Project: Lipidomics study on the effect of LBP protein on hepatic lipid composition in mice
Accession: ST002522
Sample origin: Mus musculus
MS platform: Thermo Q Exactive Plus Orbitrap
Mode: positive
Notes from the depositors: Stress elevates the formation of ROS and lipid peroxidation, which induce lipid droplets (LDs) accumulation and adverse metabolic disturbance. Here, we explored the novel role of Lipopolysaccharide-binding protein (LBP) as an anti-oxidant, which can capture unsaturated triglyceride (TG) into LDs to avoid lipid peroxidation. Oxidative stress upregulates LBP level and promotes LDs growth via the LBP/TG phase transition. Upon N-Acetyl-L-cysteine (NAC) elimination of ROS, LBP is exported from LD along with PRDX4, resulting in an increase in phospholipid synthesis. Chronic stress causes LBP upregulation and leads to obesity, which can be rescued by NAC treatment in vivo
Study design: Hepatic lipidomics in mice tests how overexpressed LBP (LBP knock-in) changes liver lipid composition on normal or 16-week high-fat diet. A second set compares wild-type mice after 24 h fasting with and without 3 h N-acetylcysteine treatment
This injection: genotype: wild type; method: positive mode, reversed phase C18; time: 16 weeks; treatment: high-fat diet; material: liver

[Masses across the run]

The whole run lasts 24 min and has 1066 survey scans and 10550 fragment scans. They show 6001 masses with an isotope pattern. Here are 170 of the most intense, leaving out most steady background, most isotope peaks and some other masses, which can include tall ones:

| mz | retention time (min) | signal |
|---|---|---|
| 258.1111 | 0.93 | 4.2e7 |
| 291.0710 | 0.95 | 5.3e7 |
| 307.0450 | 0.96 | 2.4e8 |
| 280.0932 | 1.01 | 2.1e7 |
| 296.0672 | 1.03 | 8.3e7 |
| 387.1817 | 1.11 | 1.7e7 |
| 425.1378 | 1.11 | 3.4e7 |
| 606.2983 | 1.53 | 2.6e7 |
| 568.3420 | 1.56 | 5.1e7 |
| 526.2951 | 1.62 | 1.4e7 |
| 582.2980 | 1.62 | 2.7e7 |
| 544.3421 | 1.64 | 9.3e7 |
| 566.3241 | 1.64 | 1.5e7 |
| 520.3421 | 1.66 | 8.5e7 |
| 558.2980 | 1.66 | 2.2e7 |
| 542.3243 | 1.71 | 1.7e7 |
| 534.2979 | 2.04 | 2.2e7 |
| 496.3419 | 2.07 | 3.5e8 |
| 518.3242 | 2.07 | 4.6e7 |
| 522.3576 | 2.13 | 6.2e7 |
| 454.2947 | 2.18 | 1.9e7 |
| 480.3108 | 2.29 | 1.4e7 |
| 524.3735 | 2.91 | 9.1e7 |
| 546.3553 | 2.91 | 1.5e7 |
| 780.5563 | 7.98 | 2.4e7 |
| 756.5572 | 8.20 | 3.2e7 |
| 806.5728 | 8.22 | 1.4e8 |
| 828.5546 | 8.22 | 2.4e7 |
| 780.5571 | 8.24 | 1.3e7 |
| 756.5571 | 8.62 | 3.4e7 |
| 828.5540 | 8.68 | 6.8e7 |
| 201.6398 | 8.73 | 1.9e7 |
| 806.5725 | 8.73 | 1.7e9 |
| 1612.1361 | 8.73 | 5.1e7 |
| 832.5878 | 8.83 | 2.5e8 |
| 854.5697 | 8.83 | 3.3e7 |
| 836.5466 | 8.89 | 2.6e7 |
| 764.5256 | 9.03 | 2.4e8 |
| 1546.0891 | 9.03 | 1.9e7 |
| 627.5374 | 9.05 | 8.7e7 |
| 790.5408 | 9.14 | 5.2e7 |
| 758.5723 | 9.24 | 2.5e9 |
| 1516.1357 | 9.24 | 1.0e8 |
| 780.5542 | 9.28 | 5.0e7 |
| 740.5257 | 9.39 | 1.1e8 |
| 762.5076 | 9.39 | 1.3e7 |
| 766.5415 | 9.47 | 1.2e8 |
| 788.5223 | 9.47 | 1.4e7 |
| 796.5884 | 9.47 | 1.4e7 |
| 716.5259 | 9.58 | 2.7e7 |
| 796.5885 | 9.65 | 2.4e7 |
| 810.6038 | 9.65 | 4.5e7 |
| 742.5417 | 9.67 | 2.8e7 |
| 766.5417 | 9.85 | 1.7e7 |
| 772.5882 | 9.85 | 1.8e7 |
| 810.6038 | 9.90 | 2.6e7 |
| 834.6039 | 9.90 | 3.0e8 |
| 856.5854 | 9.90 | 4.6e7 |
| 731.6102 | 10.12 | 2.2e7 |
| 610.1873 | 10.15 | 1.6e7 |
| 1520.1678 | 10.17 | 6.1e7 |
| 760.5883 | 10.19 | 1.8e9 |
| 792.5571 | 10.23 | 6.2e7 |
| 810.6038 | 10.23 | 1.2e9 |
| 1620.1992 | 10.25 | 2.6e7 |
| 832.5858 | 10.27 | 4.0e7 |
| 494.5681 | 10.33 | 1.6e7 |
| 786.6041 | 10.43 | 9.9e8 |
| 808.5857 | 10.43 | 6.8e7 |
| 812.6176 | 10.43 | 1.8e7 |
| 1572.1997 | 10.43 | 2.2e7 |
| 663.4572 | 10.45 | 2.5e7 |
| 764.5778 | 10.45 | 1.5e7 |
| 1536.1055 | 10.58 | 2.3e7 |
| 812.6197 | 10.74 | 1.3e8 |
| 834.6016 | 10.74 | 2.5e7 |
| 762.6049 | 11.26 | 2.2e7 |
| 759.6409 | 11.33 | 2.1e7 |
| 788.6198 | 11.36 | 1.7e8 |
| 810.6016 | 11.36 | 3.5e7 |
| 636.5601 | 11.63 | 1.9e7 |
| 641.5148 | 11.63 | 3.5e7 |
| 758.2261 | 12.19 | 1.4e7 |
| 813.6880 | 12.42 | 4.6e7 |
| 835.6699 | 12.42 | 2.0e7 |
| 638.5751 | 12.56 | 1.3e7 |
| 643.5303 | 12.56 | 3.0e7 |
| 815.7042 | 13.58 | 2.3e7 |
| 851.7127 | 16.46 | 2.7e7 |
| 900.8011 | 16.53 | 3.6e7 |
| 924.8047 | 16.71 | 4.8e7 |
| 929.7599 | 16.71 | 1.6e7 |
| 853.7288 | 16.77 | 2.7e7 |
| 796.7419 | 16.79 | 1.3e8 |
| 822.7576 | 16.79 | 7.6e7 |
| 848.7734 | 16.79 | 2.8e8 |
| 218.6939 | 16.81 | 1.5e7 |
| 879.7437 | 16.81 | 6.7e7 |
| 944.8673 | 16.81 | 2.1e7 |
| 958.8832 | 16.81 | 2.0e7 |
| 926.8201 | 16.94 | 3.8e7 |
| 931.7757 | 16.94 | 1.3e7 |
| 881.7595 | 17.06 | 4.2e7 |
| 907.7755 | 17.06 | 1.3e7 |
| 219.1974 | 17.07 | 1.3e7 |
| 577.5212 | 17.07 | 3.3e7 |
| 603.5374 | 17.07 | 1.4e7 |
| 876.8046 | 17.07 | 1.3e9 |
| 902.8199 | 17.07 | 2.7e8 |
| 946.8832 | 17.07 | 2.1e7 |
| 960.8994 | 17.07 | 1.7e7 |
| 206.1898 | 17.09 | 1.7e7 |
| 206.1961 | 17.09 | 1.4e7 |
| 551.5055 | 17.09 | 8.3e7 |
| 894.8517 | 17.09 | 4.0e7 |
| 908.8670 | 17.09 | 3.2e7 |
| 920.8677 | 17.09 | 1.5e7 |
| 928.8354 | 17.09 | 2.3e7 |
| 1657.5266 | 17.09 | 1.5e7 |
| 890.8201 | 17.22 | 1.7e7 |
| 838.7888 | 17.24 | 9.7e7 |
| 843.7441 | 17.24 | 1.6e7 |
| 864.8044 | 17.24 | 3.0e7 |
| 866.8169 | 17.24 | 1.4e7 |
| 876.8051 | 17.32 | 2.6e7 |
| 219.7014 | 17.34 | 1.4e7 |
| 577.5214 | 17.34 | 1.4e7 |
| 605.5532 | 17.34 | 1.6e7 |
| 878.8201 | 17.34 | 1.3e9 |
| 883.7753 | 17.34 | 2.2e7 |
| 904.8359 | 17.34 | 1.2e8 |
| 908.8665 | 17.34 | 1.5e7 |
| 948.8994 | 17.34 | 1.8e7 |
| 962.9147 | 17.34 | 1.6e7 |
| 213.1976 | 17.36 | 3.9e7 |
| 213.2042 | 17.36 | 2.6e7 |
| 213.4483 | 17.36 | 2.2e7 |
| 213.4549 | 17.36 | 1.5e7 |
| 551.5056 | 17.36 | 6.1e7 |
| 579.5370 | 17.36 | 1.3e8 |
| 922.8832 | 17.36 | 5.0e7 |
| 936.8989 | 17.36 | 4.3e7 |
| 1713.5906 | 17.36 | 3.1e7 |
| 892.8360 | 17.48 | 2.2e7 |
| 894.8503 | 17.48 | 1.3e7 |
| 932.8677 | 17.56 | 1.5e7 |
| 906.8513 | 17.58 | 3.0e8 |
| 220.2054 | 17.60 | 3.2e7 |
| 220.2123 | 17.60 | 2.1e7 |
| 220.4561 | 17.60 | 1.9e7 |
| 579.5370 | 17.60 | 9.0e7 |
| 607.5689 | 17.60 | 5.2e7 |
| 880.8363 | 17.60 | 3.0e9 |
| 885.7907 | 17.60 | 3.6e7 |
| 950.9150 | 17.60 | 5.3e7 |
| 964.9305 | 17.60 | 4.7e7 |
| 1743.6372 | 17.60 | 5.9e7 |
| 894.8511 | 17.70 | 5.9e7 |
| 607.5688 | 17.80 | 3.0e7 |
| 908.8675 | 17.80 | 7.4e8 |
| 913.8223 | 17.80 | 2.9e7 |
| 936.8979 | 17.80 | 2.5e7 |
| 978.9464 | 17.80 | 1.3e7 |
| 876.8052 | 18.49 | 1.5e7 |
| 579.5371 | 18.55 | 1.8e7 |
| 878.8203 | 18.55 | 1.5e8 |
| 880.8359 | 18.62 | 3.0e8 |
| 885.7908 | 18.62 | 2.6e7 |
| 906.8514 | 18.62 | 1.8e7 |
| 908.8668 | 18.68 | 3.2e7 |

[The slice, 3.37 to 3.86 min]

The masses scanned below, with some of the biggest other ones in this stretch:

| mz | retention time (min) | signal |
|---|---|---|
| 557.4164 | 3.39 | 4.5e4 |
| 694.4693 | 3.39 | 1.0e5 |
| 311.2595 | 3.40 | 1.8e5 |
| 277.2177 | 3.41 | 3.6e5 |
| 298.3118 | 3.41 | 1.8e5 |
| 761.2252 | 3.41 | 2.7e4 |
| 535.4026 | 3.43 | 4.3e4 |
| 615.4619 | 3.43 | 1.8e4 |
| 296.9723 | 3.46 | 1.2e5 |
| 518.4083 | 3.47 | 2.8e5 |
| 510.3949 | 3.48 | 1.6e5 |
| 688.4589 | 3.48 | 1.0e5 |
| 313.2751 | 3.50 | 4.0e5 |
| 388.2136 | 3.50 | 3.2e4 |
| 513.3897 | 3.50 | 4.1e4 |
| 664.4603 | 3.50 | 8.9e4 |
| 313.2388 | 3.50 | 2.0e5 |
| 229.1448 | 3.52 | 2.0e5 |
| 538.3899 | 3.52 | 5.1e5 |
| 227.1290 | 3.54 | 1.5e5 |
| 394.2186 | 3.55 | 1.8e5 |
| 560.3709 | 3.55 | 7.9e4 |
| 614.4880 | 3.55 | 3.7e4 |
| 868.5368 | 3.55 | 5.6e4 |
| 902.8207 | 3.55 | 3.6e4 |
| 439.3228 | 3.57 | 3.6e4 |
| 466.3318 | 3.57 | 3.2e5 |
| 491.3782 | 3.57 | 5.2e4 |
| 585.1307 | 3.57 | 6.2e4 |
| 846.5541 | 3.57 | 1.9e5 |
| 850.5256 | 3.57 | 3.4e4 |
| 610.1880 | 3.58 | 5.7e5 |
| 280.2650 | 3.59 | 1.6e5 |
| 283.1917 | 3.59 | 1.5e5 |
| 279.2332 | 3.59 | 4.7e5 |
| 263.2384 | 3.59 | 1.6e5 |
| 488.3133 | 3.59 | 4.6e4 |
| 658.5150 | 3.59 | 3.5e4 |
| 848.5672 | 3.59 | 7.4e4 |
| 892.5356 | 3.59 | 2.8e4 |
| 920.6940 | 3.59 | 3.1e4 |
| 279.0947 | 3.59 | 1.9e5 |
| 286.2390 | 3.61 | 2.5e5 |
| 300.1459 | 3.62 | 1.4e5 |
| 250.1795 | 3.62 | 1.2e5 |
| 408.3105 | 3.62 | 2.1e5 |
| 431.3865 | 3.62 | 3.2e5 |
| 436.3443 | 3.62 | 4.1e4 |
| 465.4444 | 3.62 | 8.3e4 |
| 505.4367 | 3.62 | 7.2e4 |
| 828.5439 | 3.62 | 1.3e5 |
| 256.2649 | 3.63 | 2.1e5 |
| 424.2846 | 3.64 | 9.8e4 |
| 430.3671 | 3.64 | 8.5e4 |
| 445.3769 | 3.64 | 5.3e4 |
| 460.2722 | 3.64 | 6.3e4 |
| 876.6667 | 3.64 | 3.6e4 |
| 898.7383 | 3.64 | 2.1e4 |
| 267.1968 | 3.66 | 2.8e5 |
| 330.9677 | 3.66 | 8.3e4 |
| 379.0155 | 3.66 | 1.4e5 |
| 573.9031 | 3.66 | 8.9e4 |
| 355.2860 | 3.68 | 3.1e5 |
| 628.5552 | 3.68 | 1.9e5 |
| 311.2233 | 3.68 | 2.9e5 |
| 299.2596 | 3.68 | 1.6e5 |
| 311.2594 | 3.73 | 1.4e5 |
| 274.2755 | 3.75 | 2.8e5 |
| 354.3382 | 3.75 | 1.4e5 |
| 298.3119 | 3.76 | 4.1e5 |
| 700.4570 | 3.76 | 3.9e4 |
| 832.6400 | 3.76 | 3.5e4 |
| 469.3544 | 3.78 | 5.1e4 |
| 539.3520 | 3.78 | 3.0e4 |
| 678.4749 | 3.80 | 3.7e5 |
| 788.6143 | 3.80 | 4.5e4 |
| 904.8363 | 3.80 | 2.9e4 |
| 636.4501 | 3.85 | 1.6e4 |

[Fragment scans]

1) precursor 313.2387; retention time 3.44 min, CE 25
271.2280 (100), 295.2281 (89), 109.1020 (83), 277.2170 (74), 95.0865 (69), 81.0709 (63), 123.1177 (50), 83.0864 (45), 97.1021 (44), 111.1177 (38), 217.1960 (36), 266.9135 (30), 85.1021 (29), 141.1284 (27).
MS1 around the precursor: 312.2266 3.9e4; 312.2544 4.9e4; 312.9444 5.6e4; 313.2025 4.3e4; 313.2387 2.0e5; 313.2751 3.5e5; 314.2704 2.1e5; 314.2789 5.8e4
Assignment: The ion is C18H33O4+. (p = 0.98).
Annotated peaks:
295.2281 C18H31O3+ (H2O lost)
271.2280 C16H31O3+ (C2H2O lost)
217.1960 C16H25+
141.1284 C9H17O+
123.1177 C9H15+
111.1177 C8H15+
109.1020 C8H13+
97.1021 C7H13+
95.0865 C7H11+
85.1021 C6H13+
83.0864 C6H11+
81.0709 C6H9+

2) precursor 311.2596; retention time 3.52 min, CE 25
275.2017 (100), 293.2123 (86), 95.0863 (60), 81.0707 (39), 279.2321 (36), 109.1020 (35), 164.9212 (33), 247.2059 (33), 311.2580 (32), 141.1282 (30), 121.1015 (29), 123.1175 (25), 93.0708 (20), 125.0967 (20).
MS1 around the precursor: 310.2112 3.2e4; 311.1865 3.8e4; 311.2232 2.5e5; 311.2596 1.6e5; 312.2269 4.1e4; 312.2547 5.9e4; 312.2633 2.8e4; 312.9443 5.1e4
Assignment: The ion is C19H35O3+. This ion alone may not settle the call. (p = 0.98) The spectrum may be mixed.
Annotated peaks:
311.2580 precursor
141.1282 C9H17O+
125.0967 C8H13O+
123.1175 C9H15+
121.1015 C9H13+
109.1020 C8H13+
95.0863 C7H11+
93.0708 C7H9+
81.0707 C6H9+

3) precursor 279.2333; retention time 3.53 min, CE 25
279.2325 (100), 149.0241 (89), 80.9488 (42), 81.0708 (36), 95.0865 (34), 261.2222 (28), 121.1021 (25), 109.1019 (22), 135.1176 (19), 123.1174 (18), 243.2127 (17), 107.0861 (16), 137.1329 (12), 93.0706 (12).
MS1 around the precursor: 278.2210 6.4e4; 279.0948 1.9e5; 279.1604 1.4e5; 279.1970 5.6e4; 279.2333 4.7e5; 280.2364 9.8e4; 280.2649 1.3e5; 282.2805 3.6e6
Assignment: The ion is C18H31O2+. (p = 1.00) Likely class: Fatty Acyls. The spectrum may be mixed.
Annotated peaks:
279.2325 precursor
243.2127 C18H27+ (2 H2O lost)
137.1329 C10H17+
135.1176 C10H15+
123.1174 C9H15+
121.1021 C9H13+
109.1019 C8H13+
107.0861 C8H11+
95.0865 C7H11+
93.0706 C7H9+
81.0708 C6H9+

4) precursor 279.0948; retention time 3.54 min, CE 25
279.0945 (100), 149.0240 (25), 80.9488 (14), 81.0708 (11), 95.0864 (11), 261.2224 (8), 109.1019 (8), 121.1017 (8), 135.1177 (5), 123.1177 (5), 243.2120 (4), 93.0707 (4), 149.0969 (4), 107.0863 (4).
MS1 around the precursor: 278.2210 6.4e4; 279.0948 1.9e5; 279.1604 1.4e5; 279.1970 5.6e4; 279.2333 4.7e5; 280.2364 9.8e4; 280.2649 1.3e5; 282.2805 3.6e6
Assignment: Tentative composition C18H16OP+. This spectrum alone may not be enough to confirm it. The spectrum may be mixed.

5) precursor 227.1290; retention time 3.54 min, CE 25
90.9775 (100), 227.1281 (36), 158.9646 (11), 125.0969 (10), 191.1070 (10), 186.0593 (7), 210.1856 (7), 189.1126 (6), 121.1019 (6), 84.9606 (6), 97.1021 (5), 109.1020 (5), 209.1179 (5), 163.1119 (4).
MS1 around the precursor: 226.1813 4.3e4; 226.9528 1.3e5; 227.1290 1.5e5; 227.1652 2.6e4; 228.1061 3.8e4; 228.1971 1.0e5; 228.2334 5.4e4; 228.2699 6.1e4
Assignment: Tentative composition C12H19O4+. Some main peaks are unassigned, so the spectrum may be mixed. The spectrum may be mixed.

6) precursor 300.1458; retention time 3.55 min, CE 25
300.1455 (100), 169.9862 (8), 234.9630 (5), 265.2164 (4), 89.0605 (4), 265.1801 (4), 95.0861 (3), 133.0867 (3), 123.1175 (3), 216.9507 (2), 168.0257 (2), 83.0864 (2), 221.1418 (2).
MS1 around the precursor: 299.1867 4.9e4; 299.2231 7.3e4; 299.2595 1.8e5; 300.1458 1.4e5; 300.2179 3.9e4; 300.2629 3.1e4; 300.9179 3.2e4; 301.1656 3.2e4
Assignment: By mass alone: 133.0867 C6H13O3+, 123.1175 C9H15+, 95.0861 C7H11+, 89.0605 C4H9O2+, 83.0864 C6H11+. No formula scored well. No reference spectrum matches. The spectrum may be mixed.

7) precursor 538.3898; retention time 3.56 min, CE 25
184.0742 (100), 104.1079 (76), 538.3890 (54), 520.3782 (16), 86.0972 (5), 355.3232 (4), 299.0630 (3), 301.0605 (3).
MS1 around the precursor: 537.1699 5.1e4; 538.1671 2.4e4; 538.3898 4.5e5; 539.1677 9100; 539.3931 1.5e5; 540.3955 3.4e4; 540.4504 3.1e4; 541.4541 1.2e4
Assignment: [M+H]+ of LPC 19:0, C27H56NO7P (rule-based lipid annotation). Branching and the place of the chain on the backbone are not determined.
Annotated peaks:
538.3890 precursor
184.0742 C5H15NO4P+
104.1079 C5H14NO+
86.0972 C5H12N+

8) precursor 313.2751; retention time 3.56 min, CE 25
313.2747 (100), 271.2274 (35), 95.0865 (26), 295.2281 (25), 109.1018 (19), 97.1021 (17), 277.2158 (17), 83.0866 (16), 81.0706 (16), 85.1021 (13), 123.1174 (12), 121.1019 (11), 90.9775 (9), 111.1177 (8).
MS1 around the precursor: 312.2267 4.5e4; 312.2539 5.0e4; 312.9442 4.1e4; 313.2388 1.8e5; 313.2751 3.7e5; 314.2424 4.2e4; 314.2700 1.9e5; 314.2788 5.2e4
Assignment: The ion is C19H37O3+. (p = 0.99).
Annotated peaks:
313.2747 precursor
123.1174 C9H15+
121.1019 C9H13+
111.1177 C8H15+
109.1018 C8H13+
97.1021 C7H13+
95.0865 C7H11+
85.1021 C6H13+
83.0866 C6H11+
81.0706 C6H9+

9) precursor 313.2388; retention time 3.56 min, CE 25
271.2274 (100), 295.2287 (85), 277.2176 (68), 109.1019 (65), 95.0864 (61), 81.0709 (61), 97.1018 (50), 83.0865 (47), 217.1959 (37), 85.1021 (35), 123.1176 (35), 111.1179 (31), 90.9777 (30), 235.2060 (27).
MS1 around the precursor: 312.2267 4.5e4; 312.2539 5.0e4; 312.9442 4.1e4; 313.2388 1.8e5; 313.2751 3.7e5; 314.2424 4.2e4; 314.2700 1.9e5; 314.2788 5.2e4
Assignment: The ion is C18H33O4+. (p = 1.00) The spectrum may be mixed.
Annotated peaks:
295.2287 C18H31O3+ (H2O lost)
277.2176 C18H29O2+ (2 H2O lost)
217.1959 C16H25+
123.1176 C9H15+
111.1179 C8H15+
109.1019 C8H13+
97.1018 C7H13+
95.0864 C7H11+
85.1021 C6H13+
83.0865 C6H11+
81.0709 C6H9+

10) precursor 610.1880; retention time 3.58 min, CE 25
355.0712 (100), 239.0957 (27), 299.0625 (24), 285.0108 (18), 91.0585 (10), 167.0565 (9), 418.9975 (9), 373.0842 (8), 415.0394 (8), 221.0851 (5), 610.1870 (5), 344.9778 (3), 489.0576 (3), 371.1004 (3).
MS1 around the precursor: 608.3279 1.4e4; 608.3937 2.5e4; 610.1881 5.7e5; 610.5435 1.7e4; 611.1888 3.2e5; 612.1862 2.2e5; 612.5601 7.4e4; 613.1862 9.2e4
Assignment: Likely siloxane background ion. (p = 0.95)

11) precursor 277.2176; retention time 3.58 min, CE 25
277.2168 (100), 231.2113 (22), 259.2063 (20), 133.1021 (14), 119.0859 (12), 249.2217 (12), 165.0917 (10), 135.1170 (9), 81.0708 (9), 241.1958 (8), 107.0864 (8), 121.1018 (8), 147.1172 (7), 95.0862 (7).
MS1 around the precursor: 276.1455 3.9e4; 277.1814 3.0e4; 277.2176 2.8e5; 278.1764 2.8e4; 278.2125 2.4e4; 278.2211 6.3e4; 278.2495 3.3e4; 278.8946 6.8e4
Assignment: By mass alone: 133.1021 C10H13+, 121.1018 C9H13+, 119.0859 C9H11+, 107.0864 C8H11+, 95.0862 C7H11+, 81.0708 C6H9+. No formula scored well. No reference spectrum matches.

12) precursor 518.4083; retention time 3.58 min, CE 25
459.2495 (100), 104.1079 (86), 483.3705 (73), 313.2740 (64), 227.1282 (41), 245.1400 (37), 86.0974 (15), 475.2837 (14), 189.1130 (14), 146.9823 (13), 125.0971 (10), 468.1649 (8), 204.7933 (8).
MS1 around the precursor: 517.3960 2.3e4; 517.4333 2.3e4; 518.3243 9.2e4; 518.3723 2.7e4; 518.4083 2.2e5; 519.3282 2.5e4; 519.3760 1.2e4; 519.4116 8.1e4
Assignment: Tentative composition C28H56NO7+.

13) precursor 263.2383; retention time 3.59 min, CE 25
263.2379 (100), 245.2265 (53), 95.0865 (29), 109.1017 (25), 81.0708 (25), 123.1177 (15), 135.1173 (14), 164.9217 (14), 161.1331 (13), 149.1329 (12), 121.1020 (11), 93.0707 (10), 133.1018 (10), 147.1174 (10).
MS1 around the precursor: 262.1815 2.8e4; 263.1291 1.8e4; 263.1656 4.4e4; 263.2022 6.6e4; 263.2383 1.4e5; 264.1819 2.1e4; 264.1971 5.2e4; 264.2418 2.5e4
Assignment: The ion is C18H31O+. (p = 1.00).
Annotated peaks:
263.2379 precursor
161.1331 C12H17+
149.1329 C11H17+
147.1174 C11H15+
135.1173 C10H15+
133.1018 C10H13+
123.1177 C9H15+
121.1020 C9H13+
109.1017 C8H13+
95.0865 C7H11+
93.0707 C7H9+
81.0708 C6H9+

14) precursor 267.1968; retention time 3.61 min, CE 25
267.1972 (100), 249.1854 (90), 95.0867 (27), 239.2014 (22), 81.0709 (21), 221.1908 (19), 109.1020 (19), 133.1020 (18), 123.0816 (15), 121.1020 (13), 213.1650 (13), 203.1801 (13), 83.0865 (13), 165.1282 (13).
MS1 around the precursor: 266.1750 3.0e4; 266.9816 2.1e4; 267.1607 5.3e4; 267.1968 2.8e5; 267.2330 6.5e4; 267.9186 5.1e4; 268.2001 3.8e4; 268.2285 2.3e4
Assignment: The ion is C16H27O3+. (p = 1.00).
Annotated peaks:
267.1972 precursor
221.1908 C15H25O+ (CH2O2 lost)
213.1650 C16H21+ (3 H2O lost)
203.1801 C15H23+ (CH2O2 + H2O lost)
165.1282 C11H17O+
133.1020 C10H13+
123.0816 C8H11O+
121.1020 C9H13+
109.1020 C8H13+
95.0867 C7H11+
83.0865 C6H11+
81.0709 C6H9+

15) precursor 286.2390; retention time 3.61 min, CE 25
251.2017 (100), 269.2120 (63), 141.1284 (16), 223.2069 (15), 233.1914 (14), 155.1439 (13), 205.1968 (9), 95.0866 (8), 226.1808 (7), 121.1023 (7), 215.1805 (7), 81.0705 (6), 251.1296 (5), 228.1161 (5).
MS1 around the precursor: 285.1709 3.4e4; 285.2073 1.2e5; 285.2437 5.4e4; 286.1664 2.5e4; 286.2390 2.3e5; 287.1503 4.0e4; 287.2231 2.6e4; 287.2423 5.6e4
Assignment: Likely formula C16H28O3 ([M+NH4]+, ion C16H32NO3+). (p = 0.86).
Annotated peaks:
251.2017 C16H27O2+ (H2O + NH3 lost)
233.1914 C16H25O+ (2 H2O + NH3 lost)
223.2069 C15H27O+ (CH5NO2 lost)
215.1805 C16H23+
205.1968 C15H25+
155.1439 C10H19O+
141.1284 C9H17O+
121.1023 C9H13+
95.0866 C7H11+
81.0705 C6H9+

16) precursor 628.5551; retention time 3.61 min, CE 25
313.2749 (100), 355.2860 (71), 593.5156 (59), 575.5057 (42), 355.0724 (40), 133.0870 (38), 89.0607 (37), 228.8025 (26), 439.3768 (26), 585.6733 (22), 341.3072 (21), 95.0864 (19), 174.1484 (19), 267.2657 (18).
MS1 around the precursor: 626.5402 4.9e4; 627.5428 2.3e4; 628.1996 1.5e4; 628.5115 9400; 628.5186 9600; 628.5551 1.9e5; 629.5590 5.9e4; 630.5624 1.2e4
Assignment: Tentative composition C37H74NO6+. This scan alone may not settle the call.

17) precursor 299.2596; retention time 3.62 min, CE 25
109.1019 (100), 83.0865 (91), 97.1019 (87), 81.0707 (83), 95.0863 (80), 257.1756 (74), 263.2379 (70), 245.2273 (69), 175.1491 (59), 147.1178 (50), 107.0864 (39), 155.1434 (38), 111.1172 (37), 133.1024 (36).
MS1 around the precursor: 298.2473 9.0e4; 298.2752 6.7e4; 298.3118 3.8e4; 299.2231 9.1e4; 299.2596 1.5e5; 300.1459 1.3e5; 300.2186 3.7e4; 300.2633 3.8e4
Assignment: Likely formula C18H34O3 ([M+H]+, ion C18H35O3+). (p = 0.76) The spectrum may be mixed.
Chance of each structure for C18H34O3 [M+H]+:
FA 18:1+1O, CCCCCCCCC1OC1CCCCCCCC(=O)O, p=0.11
10-Oxooctadecanoic acid, CCCCCCCCC(=O)CCCCCCCCC(=O)O, p=0.05
12-Oxooctadecanoic acid, CCCCCCC(=O)CCCCCCCCCCC(=O)O, p=0.04
none of these, p=0.80
Annotated peaks:
155.1434 C10H19O+
147.1178 C11H15+
133.1024 C10H13+
111.1172 C8H15+
109.1019 C8H13+
107.0864 C8H11+
97.1019 C7H13+
95.0863 C7H11+
83.0865 C6H11+
81.0707 C6H9+

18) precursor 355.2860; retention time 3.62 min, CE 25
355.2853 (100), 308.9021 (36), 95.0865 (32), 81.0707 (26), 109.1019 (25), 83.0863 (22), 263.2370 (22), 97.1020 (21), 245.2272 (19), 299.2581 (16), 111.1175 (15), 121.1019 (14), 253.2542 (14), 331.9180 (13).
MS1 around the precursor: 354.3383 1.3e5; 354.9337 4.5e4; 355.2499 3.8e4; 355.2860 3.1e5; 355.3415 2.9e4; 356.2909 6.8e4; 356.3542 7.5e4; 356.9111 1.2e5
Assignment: The ion is C21H39O4+. (p = 0.99).
Annotated peaks:
355.2853 precursor
253.2542 C17H33O+
121.1019 C9H13+
111.1175 C8H15+
109.1019 C8H13+
97.1020 C7H13+
95.0865 C7H11+
83.0863 C6H11+
81.0707 C6H9+

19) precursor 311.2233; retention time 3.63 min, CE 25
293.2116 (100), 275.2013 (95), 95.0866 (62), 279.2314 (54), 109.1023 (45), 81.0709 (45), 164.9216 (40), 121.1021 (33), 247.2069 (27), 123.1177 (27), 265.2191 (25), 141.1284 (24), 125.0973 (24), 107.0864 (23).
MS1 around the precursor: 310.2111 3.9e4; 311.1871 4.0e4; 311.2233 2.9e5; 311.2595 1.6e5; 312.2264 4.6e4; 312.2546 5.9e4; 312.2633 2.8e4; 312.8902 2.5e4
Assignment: The ion is C18H31O4+. (p = 1.00).
Annotated peaks:
265.2191 C17H29O2+ (CH2O2 lost)
247.2069 C17H27O+ (CH2O2 + H2O lost)
141.1284 C9H17O+
125.0973 C8H13O+
123.1177 C9H15+
121.1021 C9H13+
109.1023 C8H13+
107.0864 C8H11+
95.0866 C7H11+
81.0709 C6H9+

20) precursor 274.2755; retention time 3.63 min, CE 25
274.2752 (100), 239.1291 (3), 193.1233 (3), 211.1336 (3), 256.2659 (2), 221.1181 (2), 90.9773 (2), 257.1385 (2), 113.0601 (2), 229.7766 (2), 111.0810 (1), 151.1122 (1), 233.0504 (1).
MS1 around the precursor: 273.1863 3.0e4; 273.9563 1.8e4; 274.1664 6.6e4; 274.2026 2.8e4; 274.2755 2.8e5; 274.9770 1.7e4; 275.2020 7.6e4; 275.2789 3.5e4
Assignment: Tentative composition C16H36NO2+.

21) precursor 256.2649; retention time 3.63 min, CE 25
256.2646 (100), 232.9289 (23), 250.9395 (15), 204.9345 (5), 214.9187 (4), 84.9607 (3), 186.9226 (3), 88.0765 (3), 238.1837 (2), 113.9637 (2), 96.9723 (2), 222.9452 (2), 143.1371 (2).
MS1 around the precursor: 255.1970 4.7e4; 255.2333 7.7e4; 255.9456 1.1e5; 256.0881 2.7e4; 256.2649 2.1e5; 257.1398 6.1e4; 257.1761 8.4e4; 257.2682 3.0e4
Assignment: Likely inorganic or metal-containing ion. (p = 0.80) The spectrum may be mixed.

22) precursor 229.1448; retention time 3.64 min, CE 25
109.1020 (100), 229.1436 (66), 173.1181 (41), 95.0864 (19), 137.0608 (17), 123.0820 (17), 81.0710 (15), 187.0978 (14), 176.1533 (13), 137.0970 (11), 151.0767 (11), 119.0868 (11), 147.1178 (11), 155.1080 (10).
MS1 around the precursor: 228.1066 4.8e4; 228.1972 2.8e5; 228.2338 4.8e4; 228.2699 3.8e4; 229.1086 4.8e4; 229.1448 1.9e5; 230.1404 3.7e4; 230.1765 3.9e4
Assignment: Mass differences fit C3H6 to 187.0978. Formula candidates: C12H21O4+ 0.76. If right, neutral C12H20O4, [M+H]+. If C12H21O4+: assigned ions: 187.0978 C9H15O4+, 173.1181 C9H17O3+, 155.1080 C9H15O2+, 151.0767 C9H11O2+, 147.1178 C11H15+, 137.0970 C9H13O+, 123.0820 C8H11O+, 119.0868 C9H11+, 109.1020 C8H13+, 95.0864 C7H11+, 81.0710 C6H9+. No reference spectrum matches.

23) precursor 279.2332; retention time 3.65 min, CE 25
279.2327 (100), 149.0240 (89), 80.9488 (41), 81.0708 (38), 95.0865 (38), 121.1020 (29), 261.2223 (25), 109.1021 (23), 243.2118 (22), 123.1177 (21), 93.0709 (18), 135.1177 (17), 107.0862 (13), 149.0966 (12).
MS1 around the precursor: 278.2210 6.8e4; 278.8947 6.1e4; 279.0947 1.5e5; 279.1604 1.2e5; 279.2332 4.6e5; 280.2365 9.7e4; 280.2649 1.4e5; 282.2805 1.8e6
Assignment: The ion is C18H31O2+. (p = 1.00) Likely class: Fatty Acyls. The spectrum may be mixed.
Annotated peaks:
279.2327 precursor
261.2223 C18H29O+ (H2O lost)
243.2118 C18H27+ (2 H2O lost)
149.0966 C10H13O+
135.1177 C10H15+
123.1177 C9H15+
121.1020 C9H13+
109.1021 C8H13+
107.0862 C8H11+
95.0865 C7H11+
93.0709 C7H9+
81.0708 C6H9+

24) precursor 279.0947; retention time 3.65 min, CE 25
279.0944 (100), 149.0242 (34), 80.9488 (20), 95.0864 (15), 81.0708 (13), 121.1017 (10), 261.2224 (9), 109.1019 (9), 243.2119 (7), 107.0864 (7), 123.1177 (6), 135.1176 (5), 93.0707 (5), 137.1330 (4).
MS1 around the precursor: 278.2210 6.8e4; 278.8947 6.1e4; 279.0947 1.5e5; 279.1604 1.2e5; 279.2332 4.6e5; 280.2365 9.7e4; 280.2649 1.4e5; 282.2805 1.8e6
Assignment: Tentative composition C18H16OP+. This spectrum alone may not be enough to confirm it. The spectrum may be mixed.

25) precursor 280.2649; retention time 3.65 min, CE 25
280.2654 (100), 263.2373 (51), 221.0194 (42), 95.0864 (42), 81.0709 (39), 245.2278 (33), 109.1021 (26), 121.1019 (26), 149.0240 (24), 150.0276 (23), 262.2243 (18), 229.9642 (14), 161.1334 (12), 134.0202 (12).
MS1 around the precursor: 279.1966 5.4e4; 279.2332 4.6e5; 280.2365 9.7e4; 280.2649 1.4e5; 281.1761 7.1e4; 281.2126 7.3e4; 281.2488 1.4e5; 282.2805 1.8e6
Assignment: The ion is C18H34NO+. This scan alone may not settle the call. The spectrum may be mixed.

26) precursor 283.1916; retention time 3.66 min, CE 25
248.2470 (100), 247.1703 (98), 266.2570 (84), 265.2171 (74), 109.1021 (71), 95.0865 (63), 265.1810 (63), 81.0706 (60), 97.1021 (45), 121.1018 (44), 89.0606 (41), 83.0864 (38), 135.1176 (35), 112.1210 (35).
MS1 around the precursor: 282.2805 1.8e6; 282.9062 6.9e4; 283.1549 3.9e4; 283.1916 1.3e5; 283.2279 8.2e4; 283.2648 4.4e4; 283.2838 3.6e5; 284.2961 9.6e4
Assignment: Tentative composition C16H27O4+. (p = 0.69) The spectrum may be mixed.
Annotated peaks:
265.1810 C16H25O3+ (H2O lost)
247.1703 C16H23O2+ (2 H2O lost)
135.1176 C10H15+
121.1018 C9H13+
109.1021 C8H13+
97.1021 C7H13+
95.0865 C7H11+
83.0864 C6H11+
81.0706 C6H9+

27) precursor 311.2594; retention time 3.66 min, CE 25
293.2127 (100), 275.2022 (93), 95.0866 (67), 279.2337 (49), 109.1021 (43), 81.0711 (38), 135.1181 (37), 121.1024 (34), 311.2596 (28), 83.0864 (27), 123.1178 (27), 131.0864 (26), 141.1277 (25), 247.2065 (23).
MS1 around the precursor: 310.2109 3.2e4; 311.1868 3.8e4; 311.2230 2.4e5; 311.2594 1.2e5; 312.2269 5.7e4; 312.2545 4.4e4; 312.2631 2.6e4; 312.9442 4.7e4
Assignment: The ion is C19H35O3+. This ion alone may not settle the call. (p = 0.98) The spectrum may be mixed.
Annotated peaks:
311.2596 precursor
279.2337 C18H31O2+ (CH4O lost)
141.1277 C9H17O+
135.1181 C10H15+
131.0864 C10H11+
123.1178 C9H15+
121.1024 C9H13+
109.1021 C8H13+
95.0866 C7H11+
83.0864 C6H11+
81.0711 C6H9+

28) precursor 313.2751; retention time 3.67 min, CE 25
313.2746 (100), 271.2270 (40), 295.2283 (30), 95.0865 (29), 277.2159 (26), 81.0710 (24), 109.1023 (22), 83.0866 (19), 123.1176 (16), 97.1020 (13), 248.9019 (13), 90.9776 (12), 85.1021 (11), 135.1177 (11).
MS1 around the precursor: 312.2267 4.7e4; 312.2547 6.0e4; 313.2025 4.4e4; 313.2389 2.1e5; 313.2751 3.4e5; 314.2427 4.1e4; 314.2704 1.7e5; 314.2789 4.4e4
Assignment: The ion is C19H37O3+. May be an in-source fragment. (p = 0.99) The spectrum may be mixed.
Annotated peaks:
313.2746 precursor
135.1177 C10H15+
123.1176 C9H15+
109.1023 C8H13+
97.1020 C7H13+
95.0865 C7H11+
85.1021 C6H13+
83.0866 C6H11+
81.0710 C6H9+

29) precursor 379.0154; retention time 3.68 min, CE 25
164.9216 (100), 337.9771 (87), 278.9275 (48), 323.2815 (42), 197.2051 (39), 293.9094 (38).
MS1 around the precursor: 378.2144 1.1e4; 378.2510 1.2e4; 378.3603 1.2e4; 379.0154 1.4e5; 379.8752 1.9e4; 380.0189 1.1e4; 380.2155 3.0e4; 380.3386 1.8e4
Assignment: Likely inorganic or metal-containing ion. (p = 0.65)

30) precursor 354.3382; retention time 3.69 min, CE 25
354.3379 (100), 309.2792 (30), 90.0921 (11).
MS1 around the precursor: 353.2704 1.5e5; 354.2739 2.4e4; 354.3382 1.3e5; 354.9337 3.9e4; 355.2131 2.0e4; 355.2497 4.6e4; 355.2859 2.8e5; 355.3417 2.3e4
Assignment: The ion is C22H44NO2+. This scan alone may not settle the call.

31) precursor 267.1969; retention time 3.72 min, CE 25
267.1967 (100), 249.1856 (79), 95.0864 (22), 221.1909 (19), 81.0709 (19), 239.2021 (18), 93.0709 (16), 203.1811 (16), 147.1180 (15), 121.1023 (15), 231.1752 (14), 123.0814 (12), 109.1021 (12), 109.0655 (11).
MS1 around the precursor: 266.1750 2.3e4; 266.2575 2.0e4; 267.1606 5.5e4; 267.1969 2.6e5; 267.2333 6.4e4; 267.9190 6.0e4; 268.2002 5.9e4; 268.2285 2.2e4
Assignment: The ion is C16H27O3+. (p = 1.00).
Annotated peaks:
267.1967 precursor
239.2021 C15H27O2+ (CO lost)
221.1909 C15H25O+ (CH2O2 lost)
203.1811 C15H23+ (CH2O2 + H2O lost)
147.1180 C11H15+
123.0814 C8H11O+
121.1023 C9H13+
109.1021 C8H13+
109.0655 C7H9O+
95.0864 C7H11+
93.0709 C7H9+
81.0709 C6H9+

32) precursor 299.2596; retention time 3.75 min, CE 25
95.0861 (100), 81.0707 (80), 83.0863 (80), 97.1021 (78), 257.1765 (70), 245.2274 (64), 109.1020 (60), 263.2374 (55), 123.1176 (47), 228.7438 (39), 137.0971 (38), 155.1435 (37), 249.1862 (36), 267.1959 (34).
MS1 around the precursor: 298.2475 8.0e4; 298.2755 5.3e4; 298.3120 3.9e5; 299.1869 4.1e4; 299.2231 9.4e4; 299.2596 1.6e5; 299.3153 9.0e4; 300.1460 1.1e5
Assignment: The ion is C18H35O3+. (p = 1.00).
Annotated peaks:
245.2274 C18H29+ (3 H2O lost)
155.1435 C10H19O+
137.0971 C9H13O+
123.1176 C9H15+
109.1020 C8H13+
97.1021 C7H13+
95.0861 C7H11+
83.0863 C6H11+
81.0707 C6H9+

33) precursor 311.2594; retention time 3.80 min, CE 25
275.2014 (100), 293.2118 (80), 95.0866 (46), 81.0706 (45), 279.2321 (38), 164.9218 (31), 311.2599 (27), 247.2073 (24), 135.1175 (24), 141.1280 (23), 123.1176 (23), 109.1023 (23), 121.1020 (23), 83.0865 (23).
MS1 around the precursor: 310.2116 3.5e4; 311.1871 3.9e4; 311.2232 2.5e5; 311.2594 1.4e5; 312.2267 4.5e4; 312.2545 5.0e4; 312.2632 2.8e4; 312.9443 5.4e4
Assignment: The ion is C19H35O3+. This ion alone may not settle the call. (p = 0.98) The spectrum may be mixed.
Annotated peaks:
311.2599 precursor
247.2073 C17H27O+
141.1280 C9H17O+
135.1175 C10H15+
123.1176 C9H15+
121.1020 C9H13+
109.1023 C8H13+
95.0866 C7H11+
83.0865 C6H11+
81.0706 C6H9+

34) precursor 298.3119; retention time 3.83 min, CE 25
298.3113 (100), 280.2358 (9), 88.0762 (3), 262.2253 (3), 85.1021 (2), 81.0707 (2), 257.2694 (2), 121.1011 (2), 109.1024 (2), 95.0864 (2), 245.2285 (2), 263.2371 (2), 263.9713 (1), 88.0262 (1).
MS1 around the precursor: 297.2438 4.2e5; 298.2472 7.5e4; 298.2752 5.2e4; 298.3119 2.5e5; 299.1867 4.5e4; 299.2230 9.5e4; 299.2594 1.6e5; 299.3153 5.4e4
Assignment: Tentative composition C19H40NO+. This scan alone may not settle the call.

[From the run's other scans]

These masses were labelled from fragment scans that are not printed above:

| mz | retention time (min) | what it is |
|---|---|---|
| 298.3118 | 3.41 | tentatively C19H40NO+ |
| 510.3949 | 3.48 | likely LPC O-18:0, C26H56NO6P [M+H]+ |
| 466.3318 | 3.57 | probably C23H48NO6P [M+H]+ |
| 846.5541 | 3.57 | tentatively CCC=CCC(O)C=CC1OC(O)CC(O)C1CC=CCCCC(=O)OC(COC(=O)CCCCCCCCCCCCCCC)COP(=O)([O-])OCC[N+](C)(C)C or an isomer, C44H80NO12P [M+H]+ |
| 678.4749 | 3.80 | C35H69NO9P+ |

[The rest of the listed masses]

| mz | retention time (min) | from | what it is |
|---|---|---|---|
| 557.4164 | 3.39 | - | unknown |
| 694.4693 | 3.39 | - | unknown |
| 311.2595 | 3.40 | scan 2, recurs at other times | probably C19H35O3+ (the spectrum may be mixed) (perhaps background, or a peak's tail) |
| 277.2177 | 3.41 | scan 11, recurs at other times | unknown (perhaps background, or a peak's tail) |
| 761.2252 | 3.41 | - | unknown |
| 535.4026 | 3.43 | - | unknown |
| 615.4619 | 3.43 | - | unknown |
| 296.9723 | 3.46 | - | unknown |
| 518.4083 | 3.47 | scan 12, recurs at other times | tentatively C28H56NO7+ (perhaps background, or a peak's tail) |
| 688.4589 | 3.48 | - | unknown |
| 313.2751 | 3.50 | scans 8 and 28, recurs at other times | C19H37O3+ (perhaps background, or a peak's tail) |
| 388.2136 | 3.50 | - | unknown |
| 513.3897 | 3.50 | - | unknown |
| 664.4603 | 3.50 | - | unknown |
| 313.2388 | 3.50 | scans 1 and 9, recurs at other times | C18H33O4+ (perhaps background, or a peak's tail) |
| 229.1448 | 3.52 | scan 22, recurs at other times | unknown (perhaps background, or a peak's tail) |
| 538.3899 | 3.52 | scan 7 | LPC 19:0, C27H56NO7P [M+H]+ |
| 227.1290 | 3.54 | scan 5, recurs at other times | tentatively C12H19O4+ (the spectrum may be mixed) (perhaps background, or a peak's tail) |
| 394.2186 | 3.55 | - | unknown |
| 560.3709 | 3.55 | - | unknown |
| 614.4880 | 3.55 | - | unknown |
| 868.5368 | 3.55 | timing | probably [M+Na]+ of the molecule that gives 846.5541 (C44H80NO12P) |
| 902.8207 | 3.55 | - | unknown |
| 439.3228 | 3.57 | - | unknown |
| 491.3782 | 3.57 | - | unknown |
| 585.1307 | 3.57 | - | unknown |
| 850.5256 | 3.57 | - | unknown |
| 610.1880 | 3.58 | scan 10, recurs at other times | probably a siloxane background ion (perhaps background, or a peak's tail) |
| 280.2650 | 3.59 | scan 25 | probably C18H34NO+ (the spectrum may be mixed) |
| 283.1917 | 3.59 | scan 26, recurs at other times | tentatively C16H27O4+ (the spectrum may be mixed) (perhaps background, or a peak's tail) |
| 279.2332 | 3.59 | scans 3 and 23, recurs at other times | C18H31O2+ (the spectrum may be mixed) (perhaps background, or a peak's tail) |
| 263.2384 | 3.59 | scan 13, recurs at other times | C18H31O+ (perhaps background, or a peak's tail) |
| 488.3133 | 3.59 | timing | probably [M+Na]+ of the molecule that gives 466.3318 (C23H48NO6P) |
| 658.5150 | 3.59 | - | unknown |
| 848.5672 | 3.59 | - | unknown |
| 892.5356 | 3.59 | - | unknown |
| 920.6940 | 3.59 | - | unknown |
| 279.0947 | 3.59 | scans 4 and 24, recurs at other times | tentatively C18H16OP+ (the spectrum may be mixed) (perhaps background, or a peak's tail) |
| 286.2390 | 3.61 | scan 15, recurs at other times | probably C16H28O3 [M+NH4]+ (perhaps background, or a peak's tail) |
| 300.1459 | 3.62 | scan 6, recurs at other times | unknown (perhaps background, or a peak's tail) |
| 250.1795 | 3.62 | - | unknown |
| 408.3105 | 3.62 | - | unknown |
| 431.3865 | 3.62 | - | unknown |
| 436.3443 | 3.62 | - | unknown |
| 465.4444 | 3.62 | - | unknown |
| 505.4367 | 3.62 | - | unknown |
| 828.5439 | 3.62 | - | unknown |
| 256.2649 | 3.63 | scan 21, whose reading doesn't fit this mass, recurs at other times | unknown (perhaps background, or a peak's tail) |
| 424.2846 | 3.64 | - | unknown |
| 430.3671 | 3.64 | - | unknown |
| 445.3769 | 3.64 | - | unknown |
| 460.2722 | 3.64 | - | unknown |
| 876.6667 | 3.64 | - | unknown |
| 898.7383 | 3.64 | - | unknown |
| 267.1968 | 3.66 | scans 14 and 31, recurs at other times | C16H27O3+ (perhaps background, or a peak's tail) |
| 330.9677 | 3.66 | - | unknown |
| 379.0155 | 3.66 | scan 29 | probably an inorganic or metal-containing ion |
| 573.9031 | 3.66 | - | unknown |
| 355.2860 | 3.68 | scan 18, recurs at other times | C21H39O4+ (perhaps background, or a peak's tail) |
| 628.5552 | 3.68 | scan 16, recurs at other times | tentatively C37H74NO6+ (perhaps background, or a peak's tail) |
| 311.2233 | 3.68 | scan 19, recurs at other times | C18H31O4+ (perhaps background, or a peak's tail) |
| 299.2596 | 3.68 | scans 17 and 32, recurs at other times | probably C18H34O3 [M+H]+ (the spectrum may be mixed) (perhaps background, or a peak's tail) |
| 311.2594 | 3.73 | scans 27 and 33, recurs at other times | probably C19H35O3+ (the spectrum may be mixed) (perhaps background, or a peak's tail) |
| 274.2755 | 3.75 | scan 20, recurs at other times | tentatively C16H36NO2+ (perhaps background, or a peak's tail) |
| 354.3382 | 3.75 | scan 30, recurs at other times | probably C22H44NO2+ (perhaps background, or a peak's tail) |
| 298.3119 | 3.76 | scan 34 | tentatively C19H40NO+ |
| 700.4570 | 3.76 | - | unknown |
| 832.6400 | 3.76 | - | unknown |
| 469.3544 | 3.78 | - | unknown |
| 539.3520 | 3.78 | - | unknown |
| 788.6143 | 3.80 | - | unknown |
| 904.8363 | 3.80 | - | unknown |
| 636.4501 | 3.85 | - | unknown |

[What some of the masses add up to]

- At 3.57 min, 2 masses probably come from one molecule, tentatively CCC=CCC(O)C=CC1OC(O)CC(O)C1CC=CCCCC(=O)OC(COC(=O)CCCCCCCCCCCCCCC)COP(=O)([O-])OCC[N+](C)(C)C or an isomer (C44H80NO12P): 846.5541 [M+H]+ and 868.5368 [M+Na]+.
- At 3.57 min, 2 masses probably come from one molecule, C23H48NO6P: 466.3318 [M+H]+ and 488.3133 [M+Na]+.